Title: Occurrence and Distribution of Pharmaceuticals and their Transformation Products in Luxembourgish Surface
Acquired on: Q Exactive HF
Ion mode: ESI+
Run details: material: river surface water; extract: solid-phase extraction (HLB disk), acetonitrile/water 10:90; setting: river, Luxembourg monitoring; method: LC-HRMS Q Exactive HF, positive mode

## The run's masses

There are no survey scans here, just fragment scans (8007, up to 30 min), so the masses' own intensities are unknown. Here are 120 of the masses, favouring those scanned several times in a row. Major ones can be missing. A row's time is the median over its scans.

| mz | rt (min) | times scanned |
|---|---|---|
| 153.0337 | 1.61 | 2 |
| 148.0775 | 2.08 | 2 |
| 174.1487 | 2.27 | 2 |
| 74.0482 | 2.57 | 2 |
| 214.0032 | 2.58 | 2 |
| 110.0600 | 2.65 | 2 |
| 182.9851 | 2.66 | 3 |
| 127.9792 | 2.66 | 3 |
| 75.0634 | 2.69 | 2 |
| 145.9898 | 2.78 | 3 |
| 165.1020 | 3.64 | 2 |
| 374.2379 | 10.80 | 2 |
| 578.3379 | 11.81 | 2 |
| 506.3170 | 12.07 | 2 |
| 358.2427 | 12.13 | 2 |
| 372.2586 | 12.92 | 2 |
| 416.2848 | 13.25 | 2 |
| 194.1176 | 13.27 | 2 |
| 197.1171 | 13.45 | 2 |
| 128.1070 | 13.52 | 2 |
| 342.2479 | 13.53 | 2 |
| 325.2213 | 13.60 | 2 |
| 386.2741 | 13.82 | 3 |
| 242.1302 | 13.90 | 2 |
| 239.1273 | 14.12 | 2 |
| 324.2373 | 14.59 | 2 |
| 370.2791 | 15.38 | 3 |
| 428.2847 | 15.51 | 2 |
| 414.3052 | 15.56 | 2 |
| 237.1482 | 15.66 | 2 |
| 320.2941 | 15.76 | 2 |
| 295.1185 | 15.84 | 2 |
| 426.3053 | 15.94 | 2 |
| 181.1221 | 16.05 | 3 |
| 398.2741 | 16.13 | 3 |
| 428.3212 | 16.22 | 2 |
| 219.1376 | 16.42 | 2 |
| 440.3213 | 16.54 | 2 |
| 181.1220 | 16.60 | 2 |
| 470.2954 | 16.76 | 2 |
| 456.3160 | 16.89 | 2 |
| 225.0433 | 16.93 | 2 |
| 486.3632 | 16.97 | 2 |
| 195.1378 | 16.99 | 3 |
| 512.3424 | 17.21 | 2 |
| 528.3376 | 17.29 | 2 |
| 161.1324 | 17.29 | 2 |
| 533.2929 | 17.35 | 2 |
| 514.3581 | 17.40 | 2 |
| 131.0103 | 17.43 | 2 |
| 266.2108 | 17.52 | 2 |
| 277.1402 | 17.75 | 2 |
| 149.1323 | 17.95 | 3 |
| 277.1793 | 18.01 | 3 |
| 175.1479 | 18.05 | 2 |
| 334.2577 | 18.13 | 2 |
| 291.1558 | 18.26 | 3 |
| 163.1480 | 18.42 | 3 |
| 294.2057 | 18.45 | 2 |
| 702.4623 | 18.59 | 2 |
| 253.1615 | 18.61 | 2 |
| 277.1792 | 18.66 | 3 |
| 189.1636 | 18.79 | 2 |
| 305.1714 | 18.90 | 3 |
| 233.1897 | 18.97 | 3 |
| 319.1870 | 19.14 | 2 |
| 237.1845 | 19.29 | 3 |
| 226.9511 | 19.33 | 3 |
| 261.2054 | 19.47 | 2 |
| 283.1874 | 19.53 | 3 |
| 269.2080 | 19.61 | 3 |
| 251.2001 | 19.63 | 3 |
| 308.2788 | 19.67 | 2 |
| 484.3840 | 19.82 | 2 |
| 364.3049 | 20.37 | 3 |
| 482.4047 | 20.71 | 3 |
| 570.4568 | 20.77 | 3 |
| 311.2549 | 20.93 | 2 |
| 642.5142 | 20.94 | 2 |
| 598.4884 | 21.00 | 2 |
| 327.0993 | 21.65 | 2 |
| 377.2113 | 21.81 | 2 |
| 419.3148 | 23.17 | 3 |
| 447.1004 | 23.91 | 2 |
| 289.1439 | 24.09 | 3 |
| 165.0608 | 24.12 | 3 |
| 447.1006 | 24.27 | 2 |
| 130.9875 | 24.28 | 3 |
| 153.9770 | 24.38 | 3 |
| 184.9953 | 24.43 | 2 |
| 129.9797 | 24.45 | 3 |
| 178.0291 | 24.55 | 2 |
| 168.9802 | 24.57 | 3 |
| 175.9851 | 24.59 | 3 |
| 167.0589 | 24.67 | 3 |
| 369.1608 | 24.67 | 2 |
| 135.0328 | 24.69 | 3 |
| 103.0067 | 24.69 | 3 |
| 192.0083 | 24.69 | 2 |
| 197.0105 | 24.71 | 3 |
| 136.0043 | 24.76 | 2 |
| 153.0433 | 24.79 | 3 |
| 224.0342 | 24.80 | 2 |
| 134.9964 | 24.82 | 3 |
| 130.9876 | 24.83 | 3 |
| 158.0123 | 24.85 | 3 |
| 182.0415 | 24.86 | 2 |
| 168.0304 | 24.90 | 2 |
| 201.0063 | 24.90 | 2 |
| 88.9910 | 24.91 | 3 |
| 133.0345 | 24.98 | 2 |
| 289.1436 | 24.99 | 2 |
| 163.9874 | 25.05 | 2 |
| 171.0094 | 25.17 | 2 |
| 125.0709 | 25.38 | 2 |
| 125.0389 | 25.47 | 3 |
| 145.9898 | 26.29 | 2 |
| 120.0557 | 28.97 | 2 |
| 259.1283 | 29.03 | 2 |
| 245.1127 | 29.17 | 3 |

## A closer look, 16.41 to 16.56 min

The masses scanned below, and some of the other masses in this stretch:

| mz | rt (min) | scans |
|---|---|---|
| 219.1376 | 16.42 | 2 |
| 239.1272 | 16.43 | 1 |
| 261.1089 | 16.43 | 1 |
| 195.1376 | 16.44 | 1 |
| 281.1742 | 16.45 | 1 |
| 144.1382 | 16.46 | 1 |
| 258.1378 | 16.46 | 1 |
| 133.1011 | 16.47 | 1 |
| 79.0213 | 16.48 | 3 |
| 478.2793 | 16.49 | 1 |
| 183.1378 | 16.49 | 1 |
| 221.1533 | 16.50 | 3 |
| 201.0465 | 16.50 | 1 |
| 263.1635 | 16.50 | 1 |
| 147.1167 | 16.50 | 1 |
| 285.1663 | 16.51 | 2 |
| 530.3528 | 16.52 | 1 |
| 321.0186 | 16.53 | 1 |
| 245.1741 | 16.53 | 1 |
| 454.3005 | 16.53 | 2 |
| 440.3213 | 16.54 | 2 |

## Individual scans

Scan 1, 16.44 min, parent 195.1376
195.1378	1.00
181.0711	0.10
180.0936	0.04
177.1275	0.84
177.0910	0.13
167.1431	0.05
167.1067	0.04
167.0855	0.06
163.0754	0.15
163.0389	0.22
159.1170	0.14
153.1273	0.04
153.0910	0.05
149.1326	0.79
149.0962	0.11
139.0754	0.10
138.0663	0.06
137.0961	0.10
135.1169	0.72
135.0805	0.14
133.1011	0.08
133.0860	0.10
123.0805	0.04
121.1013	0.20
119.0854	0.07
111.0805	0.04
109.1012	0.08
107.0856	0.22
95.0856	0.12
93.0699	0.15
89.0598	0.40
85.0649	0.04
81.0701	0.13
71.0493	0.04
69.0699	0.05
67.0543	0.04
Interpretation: C12H19O2+; most likely C12H18O2 as [M+H]+. No structure assigned. Estimated probability 0.90.
Annotated peaks: 195.1378 = precursor; 177.1275 = C12H17O+ (H2O lost); 167.1431 = C11H19O+ (CO lost); 167.1067 = C10H15O2+ (C2H4 lost); 159.1170 = C12H15+ (2 H2O lost); 153.1273 = C10H17O+ (C2H2O lost); 153.0910 = C9H13O2+ (C3H6 lost); 149.1326 = C11H17+ (CH2O2 lost); 149.0962 = C10H13O+ (C2H6O lost); 139.0754 = C8H11O2+ (C4H8 lost); 137.0961 = C9H13O+ (C3H6O lost); 135.1169 = C10H15+ (C2H4O2 lost); 135.0805 = C9H11O+ (C3H8O lost); 133.1011 = C10H13+ (C2H6O2 lost); 123.0805 = C8H11O+ (C4H8O lost); 121.1013 = C9H13+ (C3H6O2 lost); 119.0854 = C9H11+ (C3H8O2 lost); 111.0805 = C7H11O+ (C5H8O lost); 109.1012 = C8H13+ (C4H6O2 lost); 107.0856 = C8H11+ (C4H8O2 lost); 95.0856 = C7H11+ (C5H8O2 lost); 93.0699 = C7H9+ (C5H10O2 lost); 85.0649 = C5H9O+ (C7H10O lost); 81.0701 = C6H9+ (C6H10O2 lost); 71.0493 = C4H7O+ (C8H12O lost); 69.0699 = C5H9+ (C7H10O2 lost); 67.0543 = C5H7+ (C7H12O2 lost)

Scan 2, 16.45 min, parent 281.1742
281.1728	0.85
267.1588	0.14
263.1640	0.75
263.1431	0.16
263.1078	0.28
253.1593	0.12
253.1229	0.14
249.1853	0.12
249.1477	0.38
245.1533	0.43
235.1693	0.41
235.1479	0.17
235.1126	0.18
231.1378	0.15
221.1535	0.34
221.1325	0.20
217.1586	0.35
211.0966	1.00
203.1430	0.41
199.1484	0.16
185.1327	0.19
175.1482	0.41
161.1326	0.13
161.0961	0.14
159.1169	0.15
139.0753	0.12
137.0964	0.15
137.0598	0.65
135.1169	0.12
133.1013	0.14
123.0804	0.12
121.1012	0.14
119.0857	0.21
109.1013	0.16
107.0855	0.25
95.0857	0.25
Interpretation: C16H25O4+; most likely C16H24O4 as [M+H]+. No structure assigned. Estimated probability 0.85.
Annotated peaks: 281.1728 = precursor; 267.1588 = C15H23O4+ (CH2 lost); 263.1640 = C16H23O3+ (H2O lost); 249.1477 = C15H21O3+ (CH4O lost); 245.1533 = C16H21O2+ (2 H2O lost); 235.1693 = C15H23O2+ (CH2O2 lost); 231.1378 = C15H19O2+; 221.1535 = C14H21O2+ (C2H4O2 lost); 217.1586 = C15H21O+ (CH2O2 + H2O lost); 211.0966 = C11H15O4+ (C5H10 lost); 203.1430 = C14H19O+ (C2H6O3 lost); 199.1484 = C15H19+; 185.1327 = C14H17+; 175.1482 = C13H19+ (C3H6O4 lost); 161.1326 = C12H17+ (C4H8O4 lost); 161.0961 = C11H13O+ (C5H12O3 lost); 159.1169 = C12H15+ (C4H10O4 lost); 139.0753 = C8H11O2+ (C8H14O2 lost); 137.0964 = C9H13O+ (C7H12O3 lost); 137.0598 = C8H9O2+ (C8H16O2 lost); 135.1169 = C10H15+ (C6H10O4 lost); 133.1013 = C10H13+ (C6H12O4 lost); 123.0804 = C8H11O+ (C8H14O3 lost); 121.1012 = C9H13+ (C7H12O4 lost); 119.0857 = C9H11+ (C7H14O4 lost); 109.1013 = C8H13+ (C8H12O4 lost); 107.0855 = C8H11+ (C8H14O4 lost); 95.0857 = C7H11+ (C9H14O4 lost)

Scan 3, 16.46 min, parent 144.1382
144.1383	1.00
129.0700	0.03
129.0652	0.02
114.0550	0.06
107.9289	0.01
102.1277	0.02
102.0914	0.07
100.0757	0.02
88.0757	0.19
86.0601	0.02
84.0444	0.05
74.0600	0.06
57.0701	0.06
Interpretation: C8H18NO+; most likely C8H17NO as [M+H]+. No structure assigned. Estimated probability 0.97.
Annotated peaks: 144.1383 = precursor; 102.1277 = C6H16N+ (C2H2O lost); 102.0914 = C5H12NO+ (C3H6 lost); 100.0757 = C5H10NO+ (C3H8 lost); 88.0757 = C4H10NO+ (C4H8 lost); 86.0601 = C4H8NO+ (C4H10 lost); 74.0600 = C3H8NO+ (C5H10 lost); 57.0701 = C4H9+ (C4H9NO lost)
Candidates for C8H17NO [M+H]+, with the chance of each: 0.49 Octanamide, CCCCCCCC(N)=O; 0.51 something else

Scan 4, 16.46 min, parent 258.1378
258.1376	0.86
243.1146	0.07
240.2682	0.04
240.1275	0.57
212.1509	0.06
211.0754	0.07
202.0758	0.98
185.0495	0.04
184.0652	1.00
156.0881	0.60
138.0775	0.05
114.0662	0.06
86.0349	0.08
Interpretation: Terbutrynesulfoxide, C10H19N5OS, [M+H]+, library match (level 2). SMILES CC(C)(C)Nc1nc(NCC)nc(S(C)=O)n1.
Annotated peaks: 258.1376 = precursor; 240.1275 = C10H18N5S+ (H2O lost); 212.1509 = C9H18N5O+ (CH2S lost); 202.0758 = C6H12N5OS+ (C4H8 lost); 185.0495 = C6H9N4OS+ (C4H11N lost); 184.0652 = C6H10N5S+ (C4H10O lost); 156.0881 = C5H10N5O+ (C5H10S lost); 138.0775 = C5H8N5+ (C5H12OS lost); 114.0662 = C4H8N3O+ (C6H12N2S lost)

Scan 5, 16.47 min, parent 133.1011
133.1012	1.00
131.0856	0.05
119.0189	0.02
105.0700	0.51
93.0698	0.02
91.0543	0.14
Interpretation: The ion is C10H13+. Estimated probability 1.00.
Annotated peaks: 133.1012 = precursor; 105.0700 = C8H9+ (C2H4 lost); 93.0698 = C7H9+ (C3H4 lost); 91.0543 = C7H7+ (C3H6 lost)

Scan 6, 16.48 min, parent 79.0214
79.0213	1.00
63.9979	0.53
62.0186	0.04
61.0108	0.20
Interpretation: Dimethyl sulfoxide, C[S+](C)[O-]; C2H6OS, [M+H]+. No standard was run. Estimated probability 0.90.
Annotated peaks: 79.0213 = precursor; 61.0108 = C2H5S+ (H2O lost)
Candidates for C2H6OS [M+H]+, with the chance of each: 0.90 Dimethyl sulfoxide, C[S+](C)[O-]; 0.10 something else

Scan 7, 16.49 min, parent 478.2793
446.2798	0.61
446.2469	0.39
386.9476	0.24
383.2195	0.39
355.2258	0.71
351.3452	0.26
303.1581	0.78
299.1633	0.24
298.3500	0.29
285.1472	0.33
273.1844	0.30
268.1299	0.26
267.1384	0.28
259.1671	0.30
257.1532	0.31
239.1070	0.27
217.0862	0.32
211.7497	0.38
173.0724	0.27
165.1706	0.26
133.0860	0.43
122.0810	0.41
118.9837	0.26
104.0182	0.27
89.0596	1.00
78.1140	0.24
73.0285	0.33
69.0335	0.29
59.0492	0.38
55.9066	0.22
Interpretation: Tentative composition C26H40NO7+. Another ion of the same compound would help confirm this. Estimated probability 0.54.
Annotated peaks: 383.2195 = C24H31O4+; 355.2258 = C23H31O3+ (C3H9NO4 lost); 303.1581 = C18H23O4+ (C8H17NO3 lost); 299.1633 = C19H23O3+ (C7H17NO4 lost); 285.1472 = C18H21O3+ (C8H19NO4 lost); 273.1844 = C18H25O2+; 268.1299 = C14H20O5+•; 257.1532 = C17H21O2+; 239.1070 = C16H15O2+; 217.0862 = C13H13O3+; 73.0285 = C3H5O2+; 69.0335 = C4H5O+; 59.0492 = C3H7O+

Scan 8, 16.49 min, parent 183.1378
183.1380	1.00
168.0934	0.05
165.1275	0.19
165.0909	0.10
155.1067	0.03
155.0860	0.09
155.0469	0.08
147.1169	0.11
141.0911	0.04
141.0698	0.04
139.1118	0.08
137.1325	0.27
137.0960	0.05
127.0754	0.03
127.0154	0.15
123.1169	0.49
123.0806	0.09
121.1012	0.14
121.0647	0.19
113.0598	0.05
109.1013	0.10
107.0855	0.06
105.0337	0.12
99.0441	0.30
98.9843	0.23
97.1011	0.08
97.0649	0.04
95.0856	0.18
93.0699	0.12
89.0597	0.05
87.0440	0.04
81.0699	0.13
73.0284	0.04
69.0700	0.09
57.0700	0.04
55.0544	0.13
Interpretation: The ion is C11H19O2+. Estimated probability 1.00.
Annotated peaks: 183.1380 = precursor; 165.1275 = C11H17O+ (H2O lost); 155.1067 = C9H15O2+ (C2H4 lost); 147.1169 = C11H15+ (2 H2O lost); 141.0911 = C8H13O2+ (C3H6 lost); 139.1118 = C9H15O+ (C2H4O lost); 137.1325 = C10H17+ (CH2O2 lost); 137.0960 = C9H13O+ (C2H6O lost); 127.0754 = C7H11O2+ (C4H8 lost); 123.1169 = C9H15+ (C2H4O2 lost); 123.0806 = C8H11O+ (C3H8O lost); 121.1012 = C9H13+ (C2H6O2 lost); 121.0647 = C8H9O+; 113.0598 = C6H9O2+ (C5H10 lost); 109.1013 = C8H13+ (C3H6O2 lost); 107.0855 = C8H11+ (C3H8O2 lost); 99.0441 = C5H7O2+ (C6H12 lost); 97.1011 = C7H13+ (C4H6O2 lost); 97.0649 = C6H9O+ (C5H10O lost); 95.0856 = C7H11+ (C4H8O2 lost); 93.0699 = C7H9+ (C4H10O2 lost); 87.0440 = C4H7O2+ (C7H12 lost); 81.0699 = C6H9+ (C5H10O2 lost); 73.0284 = C3H5O2+ (C8H14 lost); 69.0700 = C5H9+ (C6H10O2 lost); 57.0700 = C4H9+ (C7H10O2 lost); 55.0544 = C4H7+ (C7H12O2 lost)

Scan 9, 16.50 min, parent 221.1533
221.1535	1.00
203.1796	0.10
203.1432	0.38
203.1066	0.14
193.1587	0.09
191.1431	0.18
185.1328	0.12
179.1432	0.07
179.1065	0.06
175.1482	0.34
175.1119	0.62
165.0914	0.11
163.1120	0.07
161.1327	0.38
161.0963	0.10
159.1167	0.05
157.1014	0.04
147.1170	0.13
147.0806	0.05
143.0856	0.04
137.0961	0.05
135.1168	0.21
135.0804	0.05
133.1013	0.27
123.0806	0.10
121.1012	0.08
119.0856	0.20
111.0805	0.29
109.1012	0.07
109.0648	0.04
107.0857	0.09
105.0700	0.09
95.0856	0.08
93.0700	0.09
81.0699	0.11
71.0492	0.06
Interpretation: The ion is C14H21O2+. Estimated probability 1.00.
Annotated peaks: 221.1535 = precursor; 203.1432 = C14H19O+ (H2O lost); 193.1587 = C13H21O+ (CO lost); 191.1431 = C13H19O+ (CH2O lost); 185.1328 = C14H17+ (2 H2O lost); 179.1432 = C12H19O+ (C2H2O lost); 179.1065 = C11H15O2+ (C3H6 lost); 175.1482 = C13H19+ (CH2O2 lost); 175.1119 = C12H15O+ (C2H6O lost); 165.0914 = C10H13O2+ (C4H8 lost); 163.1120 = C11H15O+ (C3H6O lost); 161.1327 = C12H17+ (C2H4O2 lost); 161.0963 = C11H13O+ (C3H8O lost); 159.1167 = C12H15+ (C2H6O2 lost); 157.1014 = C12H13+; 147.1170 = C11H15+ (C3H6O2 lost); 147.0806 = C10H11O+ (C4H10O lost); 143.0856 = C11H11+; 137.0961 = C9H13O+ (C5H8O lost); 135.1168 = C10H15+ (C4H6O2 lost); 135.0804 = C9H11O+ (C5H10O lost); 133.1013 = C10H13+ (C4H8O2 lost); 123.0806 = C8H11O+ (C6H10O lost); 121.1012 = C9H13+ (C5H8O2 lost); 119.0856 = C9H11+ (C5H10O2 lost); 111.0805 = C7H11O+ (C7H10O lost); 109.1012 = C8H13+ (C6H8O2 lost); 109.0648 = C7H9O+ (C7H12O lost); 107.0857 = C8H11+ (C6H10O2 lost); 105.0700 = C8H9+ (C6H12O2 lost); 95.0856 = C7H11+ (C7H10O2 lost); 93.0700 = C7H9+ (C7H12O2 lost); 81.0699 = C6H9+ (C8H12O2 lost); 71.0492 = C4H7O+ (C10H14O lost)

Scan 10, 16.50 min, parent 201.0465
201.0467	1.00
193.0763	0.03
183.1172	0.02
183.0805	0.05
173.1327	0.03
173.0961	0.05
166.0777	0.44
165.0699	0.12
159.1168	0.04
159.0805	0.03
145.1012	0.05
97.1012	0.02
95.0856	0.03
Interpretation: The ion is C13H10Cl+. Estimated probability 0.97.
Annotated peaks: 201.0467 = precursor; 166.0777 = C13H10+•; 165.0699 = C13H9+ (HCl lost)

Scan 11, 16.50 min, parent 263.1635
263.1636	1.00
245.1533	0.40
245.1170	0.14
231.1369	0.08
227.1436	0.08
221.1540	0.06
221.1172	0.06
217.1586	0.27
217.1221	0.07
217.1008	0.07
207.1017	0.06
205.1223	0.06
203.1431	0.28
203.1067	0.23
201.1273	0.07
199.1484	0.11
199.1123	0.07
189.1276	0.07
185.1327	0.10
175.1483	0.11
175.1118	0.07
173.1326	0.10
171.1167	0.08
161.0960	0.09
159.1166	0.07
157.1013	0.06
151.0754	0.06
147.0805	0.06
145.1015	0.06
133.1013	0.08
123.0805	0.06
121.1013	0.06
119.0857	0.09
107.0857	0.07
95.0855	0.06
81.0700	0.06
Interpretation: The ion is C16H23O3+. Estimated probability 1.00.
Annotated peaks: 263.1636 = precursor; 245.1533 = C16H21O2+ (H2O lost); 231.1369 = C15H19O2+ (CH4O lost); 227.1436 = C16H19O+ (2 H2O lost); 221.1540 = C14H21O2+ (C2H2O lost); 221.1172 = C13H17O3+ (C3H6 lost); 217.1586 = C15H21O+ (CH2O2 lost); 217.1221 = C14H17O2+ (C2H6O lost); 207.1017 = C12H15O3+ (C4H8 lost); 205.1223 = C13H17O2+ (C3H6O lost); 203.1431 = C14H19O+ (C2H4O2 lost); 203.1067 = C13H15O2+ (C3H8O lost); 201.1273 = C14H17O+ (C2H6O2 lost); 199.1484 = C15H19+ (CH2O2 + H2O lost); 199.1123 = C14H15O+; 189.1276 = C13H17O+ (C3H6O2 lost); 185.1327 = C14H17+ (C2H6O3 lost); 175.1483 = C13H19+ (C3H4O3 lost); 175.1118 = C12H15O+ (C4H8O2 lost); 173.1326 = C13H17+ (C3H6O3 lost); 171.1167 = C13H15+ (C3H8O3 lost); 161.0960 = C11H13O+ (C5H10O2 lost); 159.1166 = C12H15+ (C4H8O3 lost); 157.1013 = C12H13+ (C4H10O3 lost); 151.0754 = C9H11O2+ (C7H12O lost); 147.0805 = C10H11O+ (C6H12O2 lost); 145.1015 = C11H13+ (C5H10O3 lost); 133.1013 = C10H13+ (C6H10O3 lost); 123.0805 = C8H11O+ (C8H12O2 lost); 121.1013 = C9H13+ (C7H10O3 lost); 119.0857 = C9H11+ (C7H12O3 lost); 107.0857 = C8H11+ (C8H12O3 lost); 95.0855 = C7H11+ (C9H12O3 lost); 81.0700 = C6H9+ (C10H14O3 lost)

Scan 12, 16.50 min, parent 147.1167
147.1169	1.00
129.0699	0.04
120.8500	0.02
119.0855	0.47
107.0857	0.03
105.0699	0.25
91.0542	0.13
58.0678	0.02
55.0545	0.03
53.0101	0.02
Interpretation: The ion is C11H15+. Estimated probability 1.00.
Annotated peaks: 147.1169 = precursor; 119.0855 = C9H11+ (C2H4 lost); 107.0857 = C8H11+ (C3H4 lost); 105.0699 = C8H9+ (C3H6 lost); 91.0542 = C7H7+ (C4H8 lost); 55.0545 = C4H7+ (C7H8 lost)

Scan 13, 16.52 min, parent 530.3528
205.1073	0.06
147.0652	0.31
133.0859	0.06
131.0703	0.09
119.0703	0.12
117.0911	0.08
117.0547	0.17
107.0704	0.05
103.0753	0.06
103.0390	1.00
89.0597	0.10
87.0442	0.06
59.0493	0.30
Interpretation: C24H52NO11+; most likely C24H48O11 as [M+NH4]+. No structure assigned. Estimated probability 0.97. Likely class: Carboxylic acids and derivatives.
Annotated peaks: 205.1073 = C9H17O5+; 147.0652 = C6H11O4+; 133.0859 = C6H13O3+; 131.0703 = C6H11O3+; 119.0703 = C5H11O3+; 117.0911 = C6H13O2+; 117.0547 = C5H9O3+; 107.0704 = C4H11O3+; 103.0753 = C5H11O2+; 103.0390 = C4H7O3+; 89.0597 = C4H9O2+; 87.0442 = C4H7O2+; 59.0493 = C3H7O+
Candidates for C24H48O11 [M+NH4]+, with the chance of each: 0.18 CCOCCOCCOCCOCCOCCOCCOCCOCCOCC(=O)OC(C)(C)C; 0.03 COCCOCCOCCOCCOCCOCCOCCOCCOCCC(=O)OC(C)(C)C; 0.79 something else

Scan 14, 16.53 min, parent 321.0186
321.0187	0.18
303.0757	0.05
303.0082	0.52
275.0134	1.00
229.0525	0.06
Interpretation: [M+H]+ of C15H10Cl2N2O2, probably lorazepam, O=C1Nc2ccc(Cl)cc2C(c2ccccc2Cl)=NC1O. Estimated probability 0.71. Likely class: Benzodiazepines.
Annotated peaks: 321.0187 = precursor; 303.0082 = C15H9Cl2N2O+ (H2O lost); 275.0134 = C14H9Cl2N2+ (CH2O2 lost); 229.0525 = C13H10ClN2+ (C2HClO2 lost)
Candidates for C15H10Cl2N2O2 [M+H]+, with the chance of each: 0.71 lorazepam, O=C1Nc2ccc(Cl)cc2C(c2ccccc2Cl)=NC1O; 0.08 3,7-dichloro-4-hydroxy-5-phenyl-3H-1,4-benzodiazepin-2-one, O=C1N=c2ccc(Cl)cc2=C(c2ccccc2)N(O)C1Cl; 0.05 O=C1Cc2ccc(Cl)nc2C(c2ccccc2Cl)=NC1O; 0.03 O=C1C(O)N=C(c2ccccc2Cl)c2ccccc2N1Cl; 0.13 something else

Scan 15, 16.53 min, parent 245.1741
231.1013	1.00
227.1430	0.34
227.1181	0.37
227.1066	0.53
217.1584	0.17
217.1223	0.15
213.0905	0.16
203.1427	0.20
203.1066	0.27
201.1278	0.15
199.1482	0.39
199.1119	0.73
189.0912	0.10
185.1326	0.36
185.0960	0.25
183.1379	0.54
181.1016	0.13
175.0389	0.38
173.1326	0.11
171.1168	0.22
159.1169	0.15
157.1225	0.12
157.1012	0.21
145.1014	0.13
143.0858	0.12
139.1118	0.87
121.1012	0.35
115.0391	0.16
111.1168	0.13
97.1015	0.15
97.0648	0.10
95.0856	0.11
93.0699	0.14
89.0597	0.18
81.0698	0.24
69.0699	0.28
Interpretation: Fragments with one fitting formula: 115.0391 C5H7O3+, 111.1168 C8H15+, 97.1015 C7H13+, 95.0856 C7H11+, 89.0597 C4H9O2+, 81.0698 C6H9+, 69.0699 C5H9+.

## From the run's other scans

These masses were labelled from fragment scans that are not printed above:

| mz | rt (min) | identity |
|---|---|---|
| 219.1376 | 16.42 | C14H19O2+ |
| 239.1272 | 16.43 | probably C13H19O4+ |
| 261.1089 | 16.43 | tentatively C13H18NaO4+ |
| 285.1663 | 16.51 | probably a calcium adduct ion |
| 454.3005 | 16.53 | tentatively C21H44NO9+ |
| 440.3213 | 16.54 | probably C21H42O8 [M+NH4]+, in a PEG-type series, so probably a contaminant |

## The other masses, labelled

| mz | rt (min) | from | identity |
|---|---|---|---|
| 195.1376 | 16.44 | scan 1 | probably C12H18O2 [M+H]+ |
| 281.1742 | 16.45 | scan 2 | probably C16H24O4 [M+H]+ |
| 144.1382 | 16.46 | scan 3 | probably C8H17NO [M+H]+ |
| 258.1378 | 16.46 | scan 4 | putatively Terbutrynesulfoxide, C10H19N5OS [M+H]+ |
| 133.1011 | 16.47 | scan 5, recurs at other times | C10H13+ (perhaps background, or a peak's tail) |
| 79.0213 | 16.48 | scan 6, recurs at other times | Dimethyl sulfoxide, C2H6OS [M+H]+, usually a lab contaminant (perhaps background, or a peak's tail) |
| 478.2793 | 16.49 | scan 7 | tentatively C26H40NO7+ |
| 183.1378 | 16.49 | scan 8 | C11H19O2+ |
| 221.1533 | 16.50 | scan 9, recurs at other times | C14H21O2+ (perhaps background, or a peak's tail) |
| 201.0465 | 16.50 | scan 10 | C13H10Cl+ |
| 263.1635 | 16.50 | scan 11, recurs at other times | C16H23O3+ (perhaps background, or a peak's tail) |
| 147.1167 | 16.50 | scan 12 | C11H15+ |
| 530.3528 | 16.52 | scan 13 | probably C24H48O11 [M+NH4]+, in a PEG-type series, so probably a contaminant |
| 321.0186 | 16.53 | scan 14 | likely lorazepam, C15H10Cl2N2O2 [M+H]+ |
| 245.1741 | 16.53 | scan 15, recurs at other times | unknown (perhaps background, or a peak's tail) |